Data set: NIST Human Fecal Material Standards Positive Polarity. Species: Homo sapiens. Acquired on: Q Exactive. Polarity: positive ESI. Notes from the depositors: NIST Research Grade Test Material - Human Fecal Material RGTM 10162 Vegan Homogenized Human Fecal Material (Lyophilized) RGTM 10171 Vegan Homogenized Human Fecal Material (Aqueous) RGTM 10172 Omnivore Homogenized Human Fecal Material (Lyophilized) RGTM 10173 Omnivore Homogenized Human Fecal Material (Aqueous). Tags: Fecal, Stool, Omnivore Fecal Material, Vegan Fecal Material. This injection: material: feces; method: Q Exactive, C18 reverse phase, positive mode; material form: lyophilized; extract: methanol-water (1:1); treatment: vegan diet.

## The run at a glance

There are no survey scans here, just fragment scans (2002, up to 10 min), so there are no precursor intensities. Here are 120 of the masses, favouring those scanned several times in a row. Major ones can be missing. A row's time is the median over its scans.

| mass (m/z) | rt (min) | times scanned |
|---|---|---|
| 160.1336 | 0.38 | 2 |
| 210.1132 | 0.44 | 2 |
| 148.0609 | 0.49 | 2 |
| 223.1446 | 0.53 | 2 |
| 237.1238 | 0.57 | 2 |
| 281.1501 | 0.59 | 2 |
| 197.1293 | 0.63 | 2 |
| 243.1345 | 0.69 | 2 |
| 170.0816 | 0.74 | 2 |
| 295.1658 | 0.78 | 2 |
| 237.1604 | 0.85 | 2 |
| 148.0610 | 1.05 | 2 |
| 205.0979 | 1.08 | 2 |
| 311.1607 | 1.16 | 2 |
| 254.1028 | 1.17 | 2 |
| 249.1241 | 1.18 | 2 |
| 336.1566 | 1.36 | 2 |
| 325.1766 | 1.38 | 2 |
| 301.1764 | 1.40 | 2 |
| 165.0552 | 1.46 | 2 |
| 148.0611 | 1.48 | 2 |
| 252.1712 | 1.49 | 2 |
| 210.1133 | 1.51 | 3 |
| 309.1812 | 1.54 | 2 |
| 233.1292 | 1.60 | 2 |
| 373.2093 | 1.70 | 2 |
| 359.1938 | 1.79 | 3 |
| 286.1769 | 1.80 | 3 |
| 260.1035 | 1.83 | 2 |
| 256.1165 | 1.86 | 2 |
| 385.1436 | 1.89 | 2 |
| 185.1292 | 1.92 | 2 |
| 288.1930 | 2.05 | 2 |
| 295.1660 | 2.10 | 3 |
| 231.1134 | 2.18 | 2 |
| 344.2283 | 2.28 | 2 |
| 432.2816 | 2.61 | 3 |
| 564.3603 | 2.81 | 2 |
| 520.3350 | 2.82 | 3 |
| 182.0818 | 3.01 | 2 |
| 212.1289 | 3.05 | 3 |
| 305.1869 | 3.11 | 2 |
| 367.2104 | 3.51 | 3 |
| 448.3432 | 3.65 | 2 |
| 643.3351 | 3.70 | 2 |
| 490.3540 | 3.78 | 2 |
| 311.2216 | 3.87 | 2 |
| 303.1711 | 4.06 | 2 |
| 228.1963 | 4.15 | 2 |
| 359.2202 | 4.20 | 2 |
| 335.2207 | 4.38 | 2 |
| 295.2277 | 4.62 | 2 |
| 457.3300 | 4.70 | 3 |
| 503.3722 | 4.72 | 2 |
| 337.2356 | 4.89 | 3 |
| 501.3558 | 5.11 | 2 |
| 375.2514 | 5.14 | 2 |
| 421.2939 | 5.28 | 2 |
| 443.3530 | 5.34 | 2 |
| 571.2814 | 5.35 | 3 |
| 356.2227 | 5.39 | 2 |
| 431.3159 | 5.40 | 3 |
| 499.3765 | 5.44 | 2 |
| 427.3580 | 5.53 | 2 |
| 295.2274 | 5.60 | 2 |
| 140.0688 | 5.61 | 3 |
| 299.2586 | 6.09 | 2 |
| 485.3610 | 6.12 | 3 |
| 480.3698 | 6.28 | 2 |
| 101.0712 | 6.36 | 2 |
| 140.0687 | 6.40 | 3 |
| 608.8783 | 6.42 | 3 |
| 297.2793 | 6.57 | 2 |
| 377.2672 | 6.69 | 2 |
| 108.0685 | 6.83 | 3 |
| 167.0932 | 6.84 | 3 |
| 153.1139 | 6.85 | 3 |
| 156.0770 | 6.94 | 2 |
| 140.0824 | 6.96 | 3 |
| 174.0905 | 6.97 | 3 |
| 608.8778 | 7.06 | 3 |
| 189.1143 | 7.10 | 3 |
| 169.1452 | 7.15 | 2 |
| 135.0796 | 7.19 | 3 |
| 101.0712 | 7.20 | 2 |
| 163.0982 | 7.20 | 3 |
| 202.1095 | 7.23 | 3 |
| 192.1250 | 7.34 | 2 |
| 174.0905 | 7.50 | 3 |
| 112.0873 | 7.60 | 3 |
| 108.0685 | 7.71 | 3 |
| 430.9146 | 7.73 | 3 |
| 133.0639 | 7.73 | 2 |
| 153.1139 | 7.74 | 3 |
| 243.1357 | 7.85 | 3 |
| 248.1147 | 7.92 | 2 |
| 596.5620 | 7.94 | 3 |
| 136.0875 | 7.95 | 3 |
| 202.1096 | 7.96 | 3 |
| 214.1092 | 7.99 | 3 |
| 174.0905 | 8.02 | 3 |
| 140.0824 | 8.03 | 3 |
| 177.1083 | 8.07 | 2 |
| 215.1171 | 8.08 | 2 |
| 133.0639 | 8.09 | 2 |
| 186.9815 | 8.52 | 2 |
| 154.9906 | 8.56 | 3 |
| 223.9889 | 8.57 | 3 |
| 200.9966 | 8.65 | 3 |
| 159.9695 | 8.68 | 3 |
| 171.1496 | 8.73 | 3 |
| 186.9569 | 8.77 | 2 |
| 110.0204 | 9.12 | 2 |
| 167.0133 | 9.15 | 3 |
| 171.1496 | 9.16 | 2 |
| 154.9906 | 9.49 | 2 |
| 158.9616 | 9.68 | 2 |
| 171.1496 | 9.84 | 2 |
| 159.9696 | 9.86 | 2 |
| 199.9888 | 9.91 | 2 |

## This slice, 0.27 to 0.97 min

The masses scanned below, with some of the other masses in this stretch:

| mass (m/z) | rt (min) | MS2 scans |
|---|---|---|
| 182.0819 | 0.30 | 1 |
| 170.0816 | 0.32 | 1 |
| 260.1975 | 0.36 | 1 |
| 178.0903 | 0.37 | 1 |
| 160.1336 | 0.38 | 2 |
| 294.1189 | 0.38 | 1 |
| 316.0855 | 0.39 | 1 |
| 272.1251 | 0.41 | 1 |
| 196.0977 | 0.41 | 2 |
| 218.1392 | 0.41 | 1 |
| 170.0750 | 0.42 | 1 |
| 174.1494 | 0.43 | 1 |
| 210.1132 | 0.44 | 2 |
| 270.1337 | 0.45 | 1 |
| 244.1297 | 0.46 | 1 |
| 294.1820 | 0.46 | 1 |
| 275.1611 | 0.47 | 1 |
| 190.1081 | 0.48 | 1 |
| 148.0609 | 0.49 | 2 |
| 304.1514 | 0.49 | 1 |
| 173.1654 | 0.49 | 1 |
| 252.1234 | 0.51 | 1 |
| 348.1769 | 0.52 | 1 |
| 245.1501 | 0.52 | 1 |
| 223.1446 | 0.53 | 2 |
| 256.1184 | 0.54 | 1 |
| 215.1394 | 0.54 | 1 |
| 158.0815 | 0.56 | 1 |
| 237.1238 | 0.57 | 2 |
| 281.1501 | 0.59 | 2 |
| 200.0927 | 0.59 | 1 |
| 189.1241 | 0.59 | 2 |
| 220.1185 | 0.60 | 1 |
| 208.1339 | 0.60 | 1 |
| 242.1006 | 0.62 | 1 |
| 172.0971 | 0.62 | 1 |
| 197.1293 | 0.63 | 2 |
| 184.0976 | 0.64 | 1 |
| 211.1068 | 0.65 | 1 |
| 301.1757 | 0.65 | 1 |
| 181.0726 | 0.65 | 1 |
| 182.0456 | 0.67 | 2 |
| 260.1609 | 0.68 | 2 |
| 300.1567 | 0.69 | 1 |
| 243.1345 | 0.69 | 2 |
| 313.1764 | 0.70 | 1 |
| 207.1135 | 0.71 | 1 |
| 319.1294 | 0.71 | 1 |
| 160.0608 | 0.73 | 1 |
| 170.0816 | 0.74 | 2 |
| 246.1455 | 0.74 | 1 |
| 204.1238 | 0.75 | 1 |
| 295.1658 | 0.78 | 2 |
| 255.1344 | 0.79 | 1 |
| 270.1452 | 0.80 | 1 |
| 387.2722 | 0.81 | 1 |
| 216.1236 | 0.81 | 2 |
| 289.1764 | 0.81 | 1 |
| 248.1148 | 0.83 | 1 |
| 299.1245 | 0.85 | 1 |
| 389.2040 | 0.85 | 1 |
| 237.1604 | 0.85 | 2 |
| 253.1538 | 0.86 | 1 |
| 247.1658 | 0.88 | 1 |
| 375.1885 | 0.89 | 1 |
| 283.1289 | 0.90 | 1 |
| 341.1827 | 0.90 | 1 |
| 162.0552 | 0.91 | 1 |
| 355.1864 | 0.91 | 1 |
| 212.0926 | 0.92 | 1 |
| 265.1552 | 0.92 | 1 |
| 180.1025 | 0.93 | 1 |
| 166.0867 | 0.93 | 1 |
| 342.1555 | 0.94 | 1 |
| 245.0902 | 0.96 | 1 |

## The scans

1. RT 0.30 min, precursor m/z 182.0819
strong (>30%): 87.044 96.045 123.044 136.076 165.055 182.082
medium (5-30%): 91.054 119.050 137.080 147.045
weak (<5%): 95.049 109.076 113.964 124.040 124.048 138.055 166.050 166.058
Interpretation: [M+H]+ of C9H11NO3. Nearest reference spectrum Tyrosine, NC(Cc1ccc(O)cc1)C(=O)O; the fit is partial, so an isomer is as likely. Compound class: Organic acids and derivatives / Carboxylic acids and derivatives.
Fragment ions: 91.054 C7H7+ (C2H5NO3 lost); 95.049 C6H7O+ (C3H5NO2 lost); 119.050 C8H7O+ (CH5NO2 lost); 123.044 C7H7O2+ (C2H5NO lost); 136.076 C8H10NO+ (CH2O2 lost); 147.045 C9H7O2+ (H2O + NH3 lost); 165.055 C9H9O3+ (NH3 lost); 182.082 precursor

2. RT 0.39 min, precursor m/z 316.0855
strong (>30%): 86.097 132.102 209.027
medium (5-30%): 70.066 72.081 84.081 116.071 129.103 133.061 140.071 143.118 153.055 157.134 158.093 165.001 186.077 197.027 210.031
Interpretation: Fragments with one fitting formula: 153.055 C8H9O3+, 140.071 C7H10NO2+, 132.102 C6H14NO2+, 116.071 C5H10NO2+, 86.097 C5H12N+, 84.081 C5H10N+, 72.081 C4H10N+, 70.066 C4H8N+. Commonly read as 86.097 (leucine or isoleucine immonium), 84.081 (lysine or pipecolate immonium), though other structures fit.

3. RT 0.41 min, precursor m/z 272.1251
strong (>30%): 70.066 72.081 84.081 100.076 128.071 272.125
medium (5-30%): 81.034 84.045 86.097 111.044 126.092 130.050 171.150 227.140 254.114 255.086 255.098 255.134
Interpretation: Ion formula probably C11H18N3O5+. Estimated probability 0.82.
Fragment ions: 70.066 C4H8N+; 72.081 C4H10N+; 81.034 C5H5O+; 84.045 C4H6NO+; 84.081 C5H10N+; 86.097 C5H12N+; 100.076 C5H10NO+; 111.044 C6H7O2+; 126.092 C7H12NO+; 128.071 C6H10NO2+; 130.050 C5H8NO3+; 254.114 C11H16N3O4+ (H2O lost); 255.098 C11H15N2O5+ (NH3 lost); 272.125 precursor

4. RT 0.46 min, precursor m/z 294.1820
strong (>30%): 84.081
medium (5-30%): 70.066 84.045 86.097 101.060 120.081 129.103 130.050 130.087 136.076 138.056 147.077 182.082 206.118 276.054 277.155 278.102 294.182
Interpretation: Ion formula probably C15H24N3O3+. Estimated probability 0.81. Class: Carboxylic acids and derivatives.
Fragment ions: 70.066 C4H8N+; 84.045 C4H6NO+; 84.081 C5H10N+; 86.097 C5H12N+; 101.060 C5H9O2+; 120.081 C8H10N+; 129.103 C6H13N2O+; 130.050 C5H8NO3+; 130.087 C6H12NO2+; 136.076 C8H10NO+; 138.056 C7H8NO2+; 147.077 C5H11N2O3+; 182.082 C9H12NO3+; 206.118 C12H16NO2+ (C3H8N2O lost); 277.155 C15H21N2O3+ (NH3 lost); 294.182 precursor

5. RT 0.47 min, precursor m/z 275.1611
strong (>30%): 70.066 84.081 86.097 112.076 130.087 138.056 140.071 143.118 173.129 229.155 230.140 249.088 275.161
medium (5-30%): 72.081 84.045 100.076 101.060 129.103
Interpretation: Likely formula C12H22N2O5 ([M+H]+, ion C12H23N2O5+). Estimated probability 0.81. Class: Carboxylic acids and derivatives.
Fragment ions: 70.066 C4H8N+; 72.081 C4H10N+; 84.045 C4H6NO+; 84.081 C5H10N+; 86.097 C5H12N+; 100.076 C5H10NO+; 101.060 C5H9O2+; 112.076 C6H10NO+; 129.103 C6H13N2O+; 130.087 C6H12NO2+; 138.056 C7H8NO2+; 140.071 C7H10NO2+; 143.118 C7H15N2O+; 173.129 C8H17N2O2+; 229.155 C11H21N2O3+ (CH2O2 lost); 230.140 C11H20NO4+ (CH3NO lost); 275.161 precursor

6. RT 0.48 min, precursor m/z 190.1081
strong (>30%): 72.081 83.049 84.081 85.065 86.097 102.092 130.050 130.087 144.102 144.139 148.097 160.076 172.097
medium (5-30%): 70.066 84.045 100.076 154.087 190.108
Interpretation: Composition C8H16NO4+; not identified further. Estimated probability 1.00. Class: Carboxylic acids and derivatives.
Fragment ions: 70.066 C4H8N+; 72.081 C4H10N+; 83.049 C5H7O+; 84.045 C4H6NO+; 84.081 C5H10N+; 85.065 C5H9O+; 86.097 C5H12N+; 100.076 C5H10NO+ (C3H6O3 lost); 102.092 C5H12NO+ (C3H4O3 lost); 130.050 C5H8NO3+ (C3H8O lost); 130.087 C6H12NO2+ (C2H4O2 lost); 144.102 C7H14NO2+ (CH2O2 lost); 148.097 C6H14NO3+ (C2H2O lost); 154.087 C8H12NO2+ (2 H2O lost); 172.097 C8H14NO3+ (H2O lost); 190.108 precursor

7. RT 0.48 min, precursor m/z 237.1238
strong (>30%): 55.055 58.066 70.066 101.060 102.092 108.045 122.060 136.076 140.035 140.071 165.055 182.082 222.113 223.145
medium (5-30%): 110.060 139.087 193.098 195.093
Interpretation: Ion formula probably C12H17N2O3+. Estimated probability 0.59.
Fragment ions: 55.055 C4H7+; 58.066 C3H8N+; 70.066 C4H8N+; 101.060 C5H9O2+; 102.092 C5H12NO+; 108.045 C6H6NO+; 110.060 C6H8NO+; 122.060 C7H8NO+; 136.076 C8H10NO+; 139.087 C7H11N2O+ (C5H6O2 lost); 140.035 C6H6NO3+ (C6H11N lost); 140.071 C7H10NO2+ (C5H7NO lost); 165.055 C9H9O3+ (C3H8N2 lost); 182.082 C9H12NO3+ (C3H5N lost); 193.098 C10H13N2O2+ (C2H4O lost)

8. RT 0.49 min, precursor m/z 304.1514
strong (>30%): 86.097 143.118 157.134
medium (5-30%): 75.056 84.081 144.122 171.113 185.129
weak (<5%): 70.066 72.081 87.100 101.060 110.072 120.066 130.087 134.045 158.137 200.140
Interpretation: Likely formula C12H21N3O6 ([M+H]+, ion C12H22N3O6+). Estimated probability 1.00.
Fragment ions: 75.056 C2H7N2O+; 84.081 C5H10N+; 86.097 C5H12N+; 120.066 C4H10NO3+; 134.045 C4H8NO4+; 143.118 C7H15N2O+; 157.134 C8H17N2O+; 171.113 C8H15N2O2+; 185.129 C9H17N2O2+; 200.140 C9H18N3O2+
Chance of each structure for C12H21N3O6 [M+H]+: Gly-Ile-Asp, CCC(C)C(NC(=O)CN)C(=O)NC(CC(=O)O)C(=O)O 0.10; Gly-Leu-Asp, CC(C)CC(NC(=O)CN)C(=O)NC(CC(=O)O)C(=O)O 0.06; not listed 0.84

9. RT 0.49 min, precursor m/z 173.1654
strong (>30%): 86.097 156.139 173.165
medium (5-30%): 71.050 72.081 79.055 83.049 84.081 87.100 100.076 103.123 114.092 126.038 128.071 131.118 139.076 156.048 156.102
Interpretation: Likely formula C9H20N2O ([M+H]+, ion C9H21N2O+). Estimated probability 0.96. Class: Carboximidic acids and derivatives.
Fragment ions: 71.050 C4H7O+; 72.081 C4H10N+; 79.055 C6H7+; 83.049 C5H7O+; 84.081 C5H10N+ (C4H11NO lost); 86.097 C5H12N+ (C4H9NO lost); 100.076 C5H10NO+ (C4H11N lost); 103.123 C5H15N2+ (C4H6O lost); 114.092 C6H12NO+ (C3H9N lost); 131.118 C6H15N2O+ (C3H6 lost); 156.139 C9H18NO+ (NH3 lost); 173.165 precursor

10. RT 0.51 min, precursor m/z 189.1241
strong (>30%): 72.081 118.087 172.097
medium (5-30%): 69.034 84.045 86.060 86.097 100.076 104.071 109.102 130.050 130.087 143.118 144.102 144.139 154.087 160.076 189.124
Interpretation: Likely formula C8H16N2O3 ([M+H]+, ion C8H17N2O3+). Estimated probability 0.92.
Fragment ions: 69.034 C4H5O+; 72.081 C4H10N+; 84.045 C4H6NO+; 86.060 C4H8NO+; 86.097 C5H12N+; 100.076 C5H10NO+ (C3H7NO2 lost); 104.071 C4H10NO2+ (C4H7NO lost); 118.087 C5H12NO2+ (C3H5NO lost); 130.050 C5H8NO3+ (C3H9N lost); 130.087 C6H12NO2+ (C2H5NO lost); 143.118 C7H15N2O+ (CH2O2 lost); 144.102 C7H14NO2+ (CH3NO lost); 154.087 C8H12NO2+ (H2O + NH3 lost); 172.097 C8H14NO3+ (NH3 lost); 189.124 precursor

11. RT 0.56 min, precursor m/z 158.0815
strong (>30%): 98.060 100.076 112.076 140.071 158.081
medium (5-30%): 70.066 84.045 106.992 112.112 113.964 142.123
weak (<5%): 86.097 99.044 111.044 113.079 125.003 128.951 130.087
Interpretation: Likely formula C7H11NO3 ([M+H]+, ion C7H12NO3+). Estimated probability 0.78.
Fragment ions: 70.066 C4H8N+ (C3H4O3 lost); 84.045 C4H6NO+ (C3H6O2 lost); 86.097 C5H12N+ (C2O3 lost); 98.060 C5H8NO+ (C2H4O2 lost); 100.076 C5H10NO+ (C2H2O2 lost); 111.044 C6H7O2+ (CH5NO lost); 112.076 C6H10NO+ (CH2O2 lost); 140.071 C7H10NO2+ (H2O lost); 158.081 precursor
Chance of each structure for C7H11NO3 [M+H]+: N-acetylproline, CC(=O)N1CCCC1C(=O)O 0.14; not listed 0.86

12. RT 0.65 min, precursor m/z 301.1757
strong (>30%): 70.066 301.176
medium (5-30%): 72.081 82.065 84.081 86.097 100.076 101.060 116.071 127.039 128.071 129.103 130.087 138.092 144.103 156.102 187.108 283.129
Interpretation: Candidate ion formulas, none certain: C14H25N2O5+ 0.74. Top candidate: [M+H]+ of C14H24N2O5. If C14H25N2O5+: peaks explained: 187.108 C8H15N2O3+, 156.102 C8H14NO2+, 144.103 C7H14NO2+, 138.092 C8H12NO+, 130.087 C6H12NO2+, 129.103 C6H13N2O+, 128.071 C6H10NO2+, 127.039 C6H7O3+, 116.071 C5H10NO2+, 101.060 C5H9O2+, 100.076 C5H10NO+, 86.097 C5H12N+, 84.081 C5H10N+, 82.065 C5H8N+, 72.081 C4H10N+, 70.066 C4H8N+.

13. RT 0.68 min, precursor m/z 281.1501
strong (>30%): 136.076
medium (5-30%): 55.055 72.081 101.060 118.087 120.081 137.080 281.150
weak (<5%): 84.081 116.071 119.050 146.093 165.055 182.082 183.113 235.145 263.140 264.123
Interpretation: Tentative: Tyrosyl-Valine (C14H20N2O4, [M+H]+), C(N)(Cc1ccc(O)cc1)C(=O)NC(C(=O)O)C(C)C, or a close isomer. (Organic acids and derivatives / Carboxylic acids and derivatives).
Fragment ions: 72.081 C4H10N+; 116.071 C5H10NO2+; 118.087 C5H12NO2+; 119.050 C8H7O+; 136.076 C8H10NO+; 165.055 C9H9O3+; 182.082 C9H12NO3+ (C5H9NO lost); 235.145 C13H19N2O2+ (CH2O2 lost); 264.123 C14H18NO4+ (NH3 lost); 281.150 precursor

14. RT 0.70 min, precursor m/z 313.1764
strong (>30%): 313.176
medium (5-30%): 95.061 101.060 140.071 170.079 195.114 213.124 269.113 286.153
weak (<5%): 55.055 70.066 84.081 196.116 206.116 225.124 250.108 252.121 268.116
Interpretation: Ion C15H25N2O5+; neutral C15H24N2O5, RDBE 5; structure open.
Fragment ions: 55.055 C4H7+; 70.066 C4H8N+; 84.081 C5H10N+; 95.061 C5H7N2+; 101.060 C5H9O2+; 140.071 C7H10NO2+; 195.114 C10H15N2O2+; 213.124 C10H17N2O3+; 225.124 C11H17N2O3+ (C4H8O2 lost); 250.108 C13H16NO4+; 269.113 C12H17N2O5+ (C3H8 lost); 286.153 C13H22N2O5+•; 313.176 precursor

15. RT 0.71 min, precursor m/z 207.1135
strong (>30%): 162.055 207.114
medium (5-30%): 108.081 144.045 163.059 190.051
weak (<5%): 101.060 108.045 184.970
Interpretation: Composition C11H15N2O2+; not identified further. Estimated probability 0.97.
Fragment ions: 108.045 C6H6NO+ (C5H9NO lost); 108.081 C7H10N+ (C4H5NO2 lost); 144.045 C9H6NO+; 162.055 C9H8NO2+ (C2H7N lost); 207.114 precursor

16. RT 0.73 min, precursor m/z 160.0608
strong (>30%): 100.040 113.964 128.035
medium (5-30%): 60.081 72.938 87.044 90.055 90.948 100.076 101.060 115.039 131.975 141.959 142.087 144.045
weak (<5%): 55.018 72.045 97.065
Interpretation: Likely formula C6H9NO4 ([M+H]+, ion C6H10NO4+). Estimated probability 0.93.
Fragment ions: 55.018 C3H3O+; 60.081 C3H10N+ (C3O4 lost); 72.045 C3H6NO+ (C3H4O3 lost); 87.044 C4H7O2+ (C2H3NO2 lost); 90.055 C3H8NO2+ (C3H2O2 lost); 100.040 C4H6NO2+ (C2H4O2 lost); 101.060 C5H9O2+ (CHNO2 lost); 115.039 C5H7O3+ (CH3NO lost); 128.035 C5H6NO3+ (CH4O lost)
Chance of each structure for C6H9NO4 [M+H]+: COC(=O)CCC(=O)C(N)=O (in silico) 0.17; not listed 0.83

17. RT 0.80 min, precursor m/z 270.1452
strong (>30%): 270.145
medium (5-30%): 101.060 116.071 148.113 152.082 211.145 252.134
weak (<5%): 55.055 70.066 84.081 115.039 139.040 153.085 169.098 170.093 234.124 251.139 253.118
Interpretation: Ion formula probably C12H20N3O4+. Estimated probability 0.77.
Fragment ions: 55.055 C4H7+; 70.066 C4H8N+; 84.081 C5H10N+; 101.060 C5H9O2+; 115.039 C5H7O3+; 116.071 C5H10NO2+; 139.040 C7H7O3+; 148.113 C10H14N+; 152.082 C7H10N3O+; 169.098 C8H13N2O2+; 170.093 C7H12N3O2+; 211.145 C11H19N2O2+ (CHNO2 lost); 234.124 C12H16N3O2+ (2 H2O lost); 252.134 C12H18N3O3+ (H2O lost); 253.118 C12H17N2O4+ (NH3 lost); 270.145 precursor

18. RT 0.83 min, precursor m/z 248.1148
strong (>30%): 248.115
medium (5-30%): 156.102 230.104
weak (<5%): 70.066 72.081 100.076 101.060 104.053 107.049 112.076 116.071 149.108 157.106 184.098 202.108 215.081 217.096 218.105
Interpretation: Ion formula probably C11H14N5O2+. Estimated probability 0.56.
Fragment ions: 70.066 C4H8N+; 72.081 C4H10N+; 100.076 C5H10NO+; 101.060 C5H9O2+; 107.049 C7H7O+; 112.076 C6H10NO+; 116.071 C5H10NO2+; 149.108 C9H13N2+ (C2HN3O2 lost); 215.081 C10H9N5O+•; 217.096 C10H11N5O+•; 218.105 C10H12N5O+ (CH2O lost); 230.104 C11H12N5O+ (H2O lost); 248.115 precursor

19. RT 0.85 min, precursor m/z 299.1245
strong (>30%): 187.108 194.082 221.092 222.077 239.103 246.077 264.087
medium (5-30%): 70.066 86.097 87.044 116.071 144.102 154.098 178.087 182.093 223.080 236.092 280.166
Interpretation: Ion formula probably C13H19N2O6+. Estimated probability 0.74.
Fragment ions: 70.066 C4H8N+; 86.097 C5H12N+; 87.044 C4H7O2+; 116.071 C5H10NO2+; 144.102 C7H14NO2+; 178.087 C10H12NO2+; 187.108 C8H15N2O3+; 194.082 C10H12NO3+; 221.092 C11H13N2O3+ (C2H6O3 lost); 222.077 C11H12NO4+ (C2H7NO2 lost); 236.092 C12H14NO4+ (CH5NO2 lost); 239.103 C11H15N2O4+ (C2H4O2 lost); 246.077 C13H12NO4+ (2 H2O + NH3 lost); 264.087 C13H14NO5+ (H2O + NH3 lost)
Chance of each structure for C13H15NO6 [M+NH4]+: O=C(O)CCc1cc(O)c2n(c1=O)C(C(=O)O)CCC2 0.16; not listed 0.84

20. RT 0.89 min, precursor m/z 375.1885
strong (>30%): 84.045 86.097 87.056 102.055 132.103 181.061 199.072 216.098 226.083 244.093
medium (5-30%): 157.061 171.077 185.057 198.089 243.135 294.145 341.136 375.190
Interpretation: [M+H]+ of C15H26N4O7; a weak lead is Asn-Glu-Ile, CCC(C)C(NC(=O)C(CCC(=O)O)NC(=O)C(N)CC(N)=O)C(=O)O or something close to it. Estimated probability 0.52. Class: Polypeptides.
Fragment ions: 84.045 C4H6NO+; 86.097 C5H12N+; 87.056 C3H7N2O+; 102.055 C4H8NO2+; 132.103 C6H14NO2+; 157.061 C6H9N2O3+; 171.077 C7H11N2O3+; 181.061 C8H9N2O3+; 185.057 C7H9N2O4+; 198.089 C8H12N3O3+; 199.072 C8H11N2O4+; 216.098 C8H14N3O4+; 226.083 C9H12N3O4+; 243.135 C11H19N2O4+; 244.093 C9H14N3O5+; 294.145 C14H20N3O4+; 375.190 precursor
Chance of each structure for C15H26N4O7 [M+H]+: Asn-Glu-Ile, CCC(C)C(NC(=O)C(CCC(=O)O)NC(=O)C(N)CC(N)=O)C(=O)O 0.34; Asn-Glu-Leu, CC(C)CC(NC(=O)C(CCC(=O)O)NC(=O)C(N)CC(N)=O)C(=O)O 0.03; not listed 0.63

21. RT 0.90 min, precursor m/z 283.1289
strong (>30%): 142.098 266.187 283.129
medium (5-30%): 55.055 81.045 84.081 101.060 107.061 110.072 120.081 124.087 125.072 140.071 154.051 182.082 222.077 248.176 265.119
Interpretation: Ion formula probably C13H19N2O5+. This scan alone may not settle the call.

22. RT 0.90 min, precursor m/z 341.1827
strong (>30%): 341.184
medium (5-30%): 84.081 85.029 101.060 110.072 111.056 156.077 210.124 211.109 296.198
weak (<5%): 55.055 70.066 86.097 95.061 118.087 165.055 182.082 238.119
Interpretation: Ion formula probably C15H25N4O5+. This scan alone may not settle the call. Estimated probability 0.72.
Fragment ions: 55.055 C4H7+; 70.066 C4H8N+; 84.081 C5H10N+; 85.029 C4H5O2+; 86.097 C5H12N+; 95.061 C5H7N2+; 101.060 C5H9O2+; 110.072 C5H8N3+; 111.056 C5H7N2O+; 118.087 C5H12NO2+; 156.077 C6H10N3O2+; 165.055 C9H9O3+; 182.082 C9H12NO3+; 210.124 C10H16N3O2+; 211.109 C10H15N2O3+; 238.119 C11H16N3O3+; 341.184 precursor

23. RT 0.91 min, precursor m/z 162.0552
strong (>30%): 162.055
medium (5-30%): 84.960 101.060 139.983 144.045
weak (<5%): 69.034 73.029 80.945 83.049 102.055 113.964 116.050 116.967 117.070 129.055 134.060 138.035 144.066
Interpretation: Likely formula C9H7NO2 ([M+H]+, ion C9H8NO2+).

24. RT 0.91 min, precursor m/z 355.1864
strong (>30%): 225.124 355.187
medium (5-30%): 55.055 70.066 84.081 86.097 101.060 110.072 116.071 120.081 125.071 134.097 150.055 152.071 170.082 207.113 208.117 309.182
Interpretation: Neutral losses: CH2O2 to 309.182. Candidate ion formulas, none certain: C17H27N2O6+ 0.73. Top candidate: [M+H]+ of C17H26N2O6. If C17H27N2O6+: assigned ions: 309.182 C16H25N2O4+, 225.124 C11H17N2O3+, 207.113 C11H15N2O2+, 170.082 C8H12NO3+, 152.071 C8H10NO2+, 150.055 C8H8NO2+, 134.097 C9H12N+, 125.071 C6H9N2O+, 120.081 C8H10N+, 116.071 C5H10NO2+, 101.060 C5H9O2+, 86.097 C5H12N+, 84.081 C5H10N+, 70.066 C4H8N+, 55.055 C4H7+.

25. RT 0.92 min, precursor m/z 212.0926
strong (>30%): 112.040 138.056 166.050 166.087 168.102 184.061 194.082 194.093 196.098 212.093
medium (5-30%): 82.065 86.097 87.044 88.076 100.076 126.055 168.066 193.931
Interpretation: Composition C10H14NO4+; not identified further. Estimated probability 0.99.
Fragment ions: 82.065 C5H8N+; 87.044 C4H7O2+; 88.076 C4H10NO+; 100.076 C5H10NO+; 112.040 C5H6NO2+; 126.055 C6H8NO2+ (C4H6O2 lost); 138.056 C7H8NO2+ (C3H6O2 lost); 166.050 C8H8NO3+ (C2H6O lost); 166.087 C9H12NO2+ (CH2O2 lost); 168.066 C8H10NO3+ (C2H4O lost); 168.102 C9H14NO2+ (CO2 lost); 184.061 C8H10NO4+ (C2H4 lost); 194.082 C10H12NO3+ (H2O lost); 212.093 precursor

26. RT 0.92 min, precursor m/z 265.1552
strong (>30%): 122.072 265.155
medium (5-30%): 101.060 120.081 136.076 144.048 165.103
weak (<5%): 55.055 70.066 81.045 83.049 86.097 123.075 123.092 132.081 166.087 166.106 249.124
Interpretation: Composition C14H21N2O3+; not identified further. This scan alone may not settle the call.

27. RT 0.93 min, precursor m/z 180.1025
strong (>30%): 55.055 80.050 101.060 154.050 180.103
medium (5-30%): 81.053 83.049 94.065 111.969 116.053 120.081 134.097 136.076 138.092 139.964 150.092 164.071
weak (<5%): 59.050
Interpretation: Tentatively carboxybutylpyridinium, O=C(O)CCCC[n+]1ccccc1 (C10H14NO2, [M]+). Estimated probability 0.58.
Fragment ions: 55.055 C4H7+; 59.050 C3H7O+; 80.050 C5H6N+; 83.049 C5H7O+ (C5H7NO lost); 94.065 C6H8N+ (C4H6O2 lost); 101.060 C5H9O2+ (C5H5N lost); 120.081 C8H10N+ (C2H4O2 lost); 134.097 C9H12N+ (CH2O2 lost); 136.076 C8H10NO+ (C2H4O lost); 138.092 C8H12NO+ (C2H2O lost); 150.092 C9H12NO+ (CH2O lost); 164.071 C9H10NO2+ (CH4 lost); 180.103 precursor
Chance of each structure for C10H14NO2 [M]+: carboxybutylpyridinium, O=C(O)CCCC[n+]1ccccc1 0.58; not listed 0.42

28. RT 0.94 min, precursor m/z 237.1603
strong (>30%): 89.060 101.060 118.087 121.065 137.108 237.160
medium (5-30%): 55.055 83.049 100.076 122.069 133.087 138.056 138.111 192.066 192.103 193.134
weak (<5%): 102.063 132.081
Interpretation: Ion formula probably C13H21N2O2+. Estimated probability 0.56.
Fragment ions: 55.055 C4H7+; 83.049 C5H7O+; 100.076 C5H10NO+; 101.060 C5H9O2+; 118.087 C5H12NO2+; 121.065 C8H9O+; 137.108 C8H13N2+; 138.056 C7H8NO2+ (C6H13N lost); 192.103 C11H14NO2+ (C2H7N lost); 193.134 C11H17N2O+ (C2H4O lost); 237.160 precursor

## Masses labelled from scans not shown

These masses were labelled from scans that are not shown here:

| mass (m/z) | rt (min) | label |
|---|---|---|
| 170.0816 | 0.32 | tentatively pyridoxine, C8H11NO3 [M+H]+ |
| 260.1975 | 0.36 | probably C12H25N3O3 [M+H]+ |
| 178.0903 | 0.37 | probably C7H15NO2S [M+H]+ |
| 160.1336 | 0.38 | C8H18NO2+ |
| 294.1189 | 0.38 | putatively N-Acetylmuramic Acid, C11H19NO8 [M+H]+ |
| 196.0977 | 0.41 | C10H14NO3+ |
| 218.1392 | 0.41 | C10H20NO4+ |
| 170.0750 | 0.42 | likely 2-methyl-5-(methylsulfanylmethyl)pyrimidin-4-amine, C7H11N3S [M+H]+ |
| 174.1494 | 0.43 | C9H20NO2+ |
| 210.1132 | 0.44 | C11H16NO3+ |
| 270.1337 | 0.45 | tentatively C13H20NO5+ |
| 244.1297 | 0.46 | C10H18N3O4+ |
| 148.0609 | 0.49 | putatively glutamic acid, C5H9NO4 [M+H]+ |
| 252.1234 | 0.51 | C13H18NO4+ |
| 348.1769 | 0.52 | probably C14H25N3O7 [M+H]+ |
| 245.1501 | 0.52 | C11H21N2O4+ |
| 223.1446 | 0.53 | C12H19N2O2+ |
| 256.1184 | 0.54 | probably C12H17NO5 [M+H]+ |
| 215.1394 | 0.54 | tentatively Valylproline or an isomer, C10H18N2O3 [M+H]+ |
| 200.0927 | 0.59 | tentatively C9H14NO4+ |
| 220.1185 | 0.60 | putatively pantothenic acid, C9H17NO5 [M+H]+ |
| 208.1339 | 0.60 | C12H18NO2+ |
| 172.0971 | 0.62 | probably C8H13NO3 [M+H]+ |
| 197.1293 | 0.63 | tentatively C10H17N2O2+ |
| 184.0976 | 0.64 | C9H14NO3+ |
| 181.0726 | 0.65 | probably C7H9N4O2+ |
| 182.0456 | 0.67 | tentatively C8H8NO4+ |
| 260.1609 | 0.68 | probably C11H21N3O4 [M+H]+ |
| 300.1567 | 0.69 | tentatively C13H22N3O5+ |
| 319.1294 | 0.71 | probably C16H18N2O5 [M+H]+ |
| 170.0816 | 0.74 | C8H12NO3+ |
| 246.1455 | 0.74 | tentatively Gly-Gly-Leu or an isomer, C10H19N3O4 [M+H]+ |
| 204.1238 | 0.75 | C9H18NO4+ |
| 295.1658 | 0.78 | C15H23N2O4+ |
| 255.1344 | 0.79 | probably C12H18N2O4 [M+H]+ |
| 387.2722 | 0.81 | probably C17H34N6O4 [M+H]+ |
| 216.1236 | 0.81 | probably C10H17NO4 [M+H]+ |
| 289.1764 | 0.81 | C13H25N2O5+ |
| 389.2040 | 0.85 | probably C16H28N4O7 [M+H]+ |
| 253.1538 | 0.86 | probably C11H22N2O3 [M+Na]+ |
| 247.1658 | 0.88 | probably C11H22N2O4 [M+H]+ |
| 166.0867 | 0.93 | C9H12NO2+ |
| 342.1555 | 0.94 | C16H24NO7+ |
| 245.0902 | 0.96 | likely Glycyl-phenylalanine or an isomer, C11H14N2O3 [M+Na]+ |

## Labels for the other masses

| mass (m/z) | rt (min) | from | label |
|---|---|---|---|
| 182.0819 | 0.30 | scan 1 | tentatively Tyrosine or an isomer, C9H11NO3 [M+H]+ |
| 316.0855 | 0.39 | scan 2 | unknown |
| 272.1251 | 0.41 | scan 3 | tentatively C11H18N3O5+ |
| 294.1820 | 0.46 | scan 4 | tentatively C15H24N3O3+ |
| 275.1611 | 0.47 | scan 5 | probably C12H22N2O5 [M+H]+ |
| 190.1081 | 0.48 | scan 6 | C8H16NO4+ |
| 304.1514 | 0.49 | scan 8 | probably C12H21N3O6 [M+H]+ |
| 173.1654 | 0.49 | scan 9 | probably C9H20N2O [M+H]+ |
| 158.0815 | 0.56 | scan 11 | probably C7H11NO3 [M+H]+ |
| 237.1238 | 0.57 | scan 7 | tentatively C12H17N2O3+ |
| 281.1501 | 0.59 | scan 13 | tentatively Tyrosyl-Valine or an isomer, C14H20N2O4 [M+H]+ |
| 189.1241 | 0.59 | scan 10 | probably C8H16N2O3 [M+H]+ |
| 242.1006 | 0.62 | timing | probably [M+Na]+ of the molecule that gives 220.1185 (putatively pantothenic acid) |
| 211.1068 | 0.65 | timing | probably [M+Na]+ of the molecule that gives 189.1241 (C8H16N2O3) |
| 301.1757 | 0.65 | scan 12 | unknown |
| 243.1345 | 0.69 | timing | probably [M+H-NH3]+ of the molecule that gives 260.1609 (C11H21N3O4) |
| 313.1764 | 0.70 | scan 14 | C15H25N2O5+ |
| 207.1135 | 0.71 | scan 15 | C11H15N2O2+ |
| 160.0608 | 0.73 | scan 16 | probably C6H9NO4 [M+H]+ |
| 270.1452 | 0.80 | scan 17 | tentatively C12H20N3O4+ |
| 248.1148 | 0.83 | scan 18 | tentatively C11H14N5O2+ |
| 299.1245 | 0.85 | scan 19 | tentatively C13H19N2O6+ |
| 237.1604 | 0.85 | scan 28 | tentatively C13H21N2O2+ |
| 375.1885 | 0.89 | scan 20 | tentatively Asn-Glu-Ile or an isomer, C15H26N4O7 [M+H]+ |
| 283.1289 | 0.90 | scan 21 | tentatively C13H19N2O5+ |
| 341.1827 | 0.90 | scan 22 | tentatively C15H25N4O5+ |
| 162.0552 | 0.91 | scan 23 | probably C9H7NO2 [M+H]+ |
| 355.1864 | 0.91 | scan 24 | unknown |
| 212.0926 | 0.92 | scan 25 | C10H14NO4+ |
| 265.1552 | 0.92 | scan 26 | probably C14H21N2O3+ |
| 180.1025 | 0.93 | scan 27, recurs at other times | tentatively carboxybutylpyridinium, C10H14NO2 [M]+ (perhaps background, or a peak's tail) |

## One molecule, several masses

- At 0.59 min, 2 masses probably come from one molecule, C8H16N2O3: 189.1241 [M+H]+ and 211.1068 [M+Na]+.
- At 0.60 min, 2 masses probably come from one molecule, putatively pantothenic acid (C9H17NO5): 220.1185 [M+H]+ and 242.1006 [M+Na]+.
- At 0.68 min, 2 masses probably come from one molecule, C11H21N3O4: 260.1609 [M+H]+ and 243.1345 [M+H-NH3]+.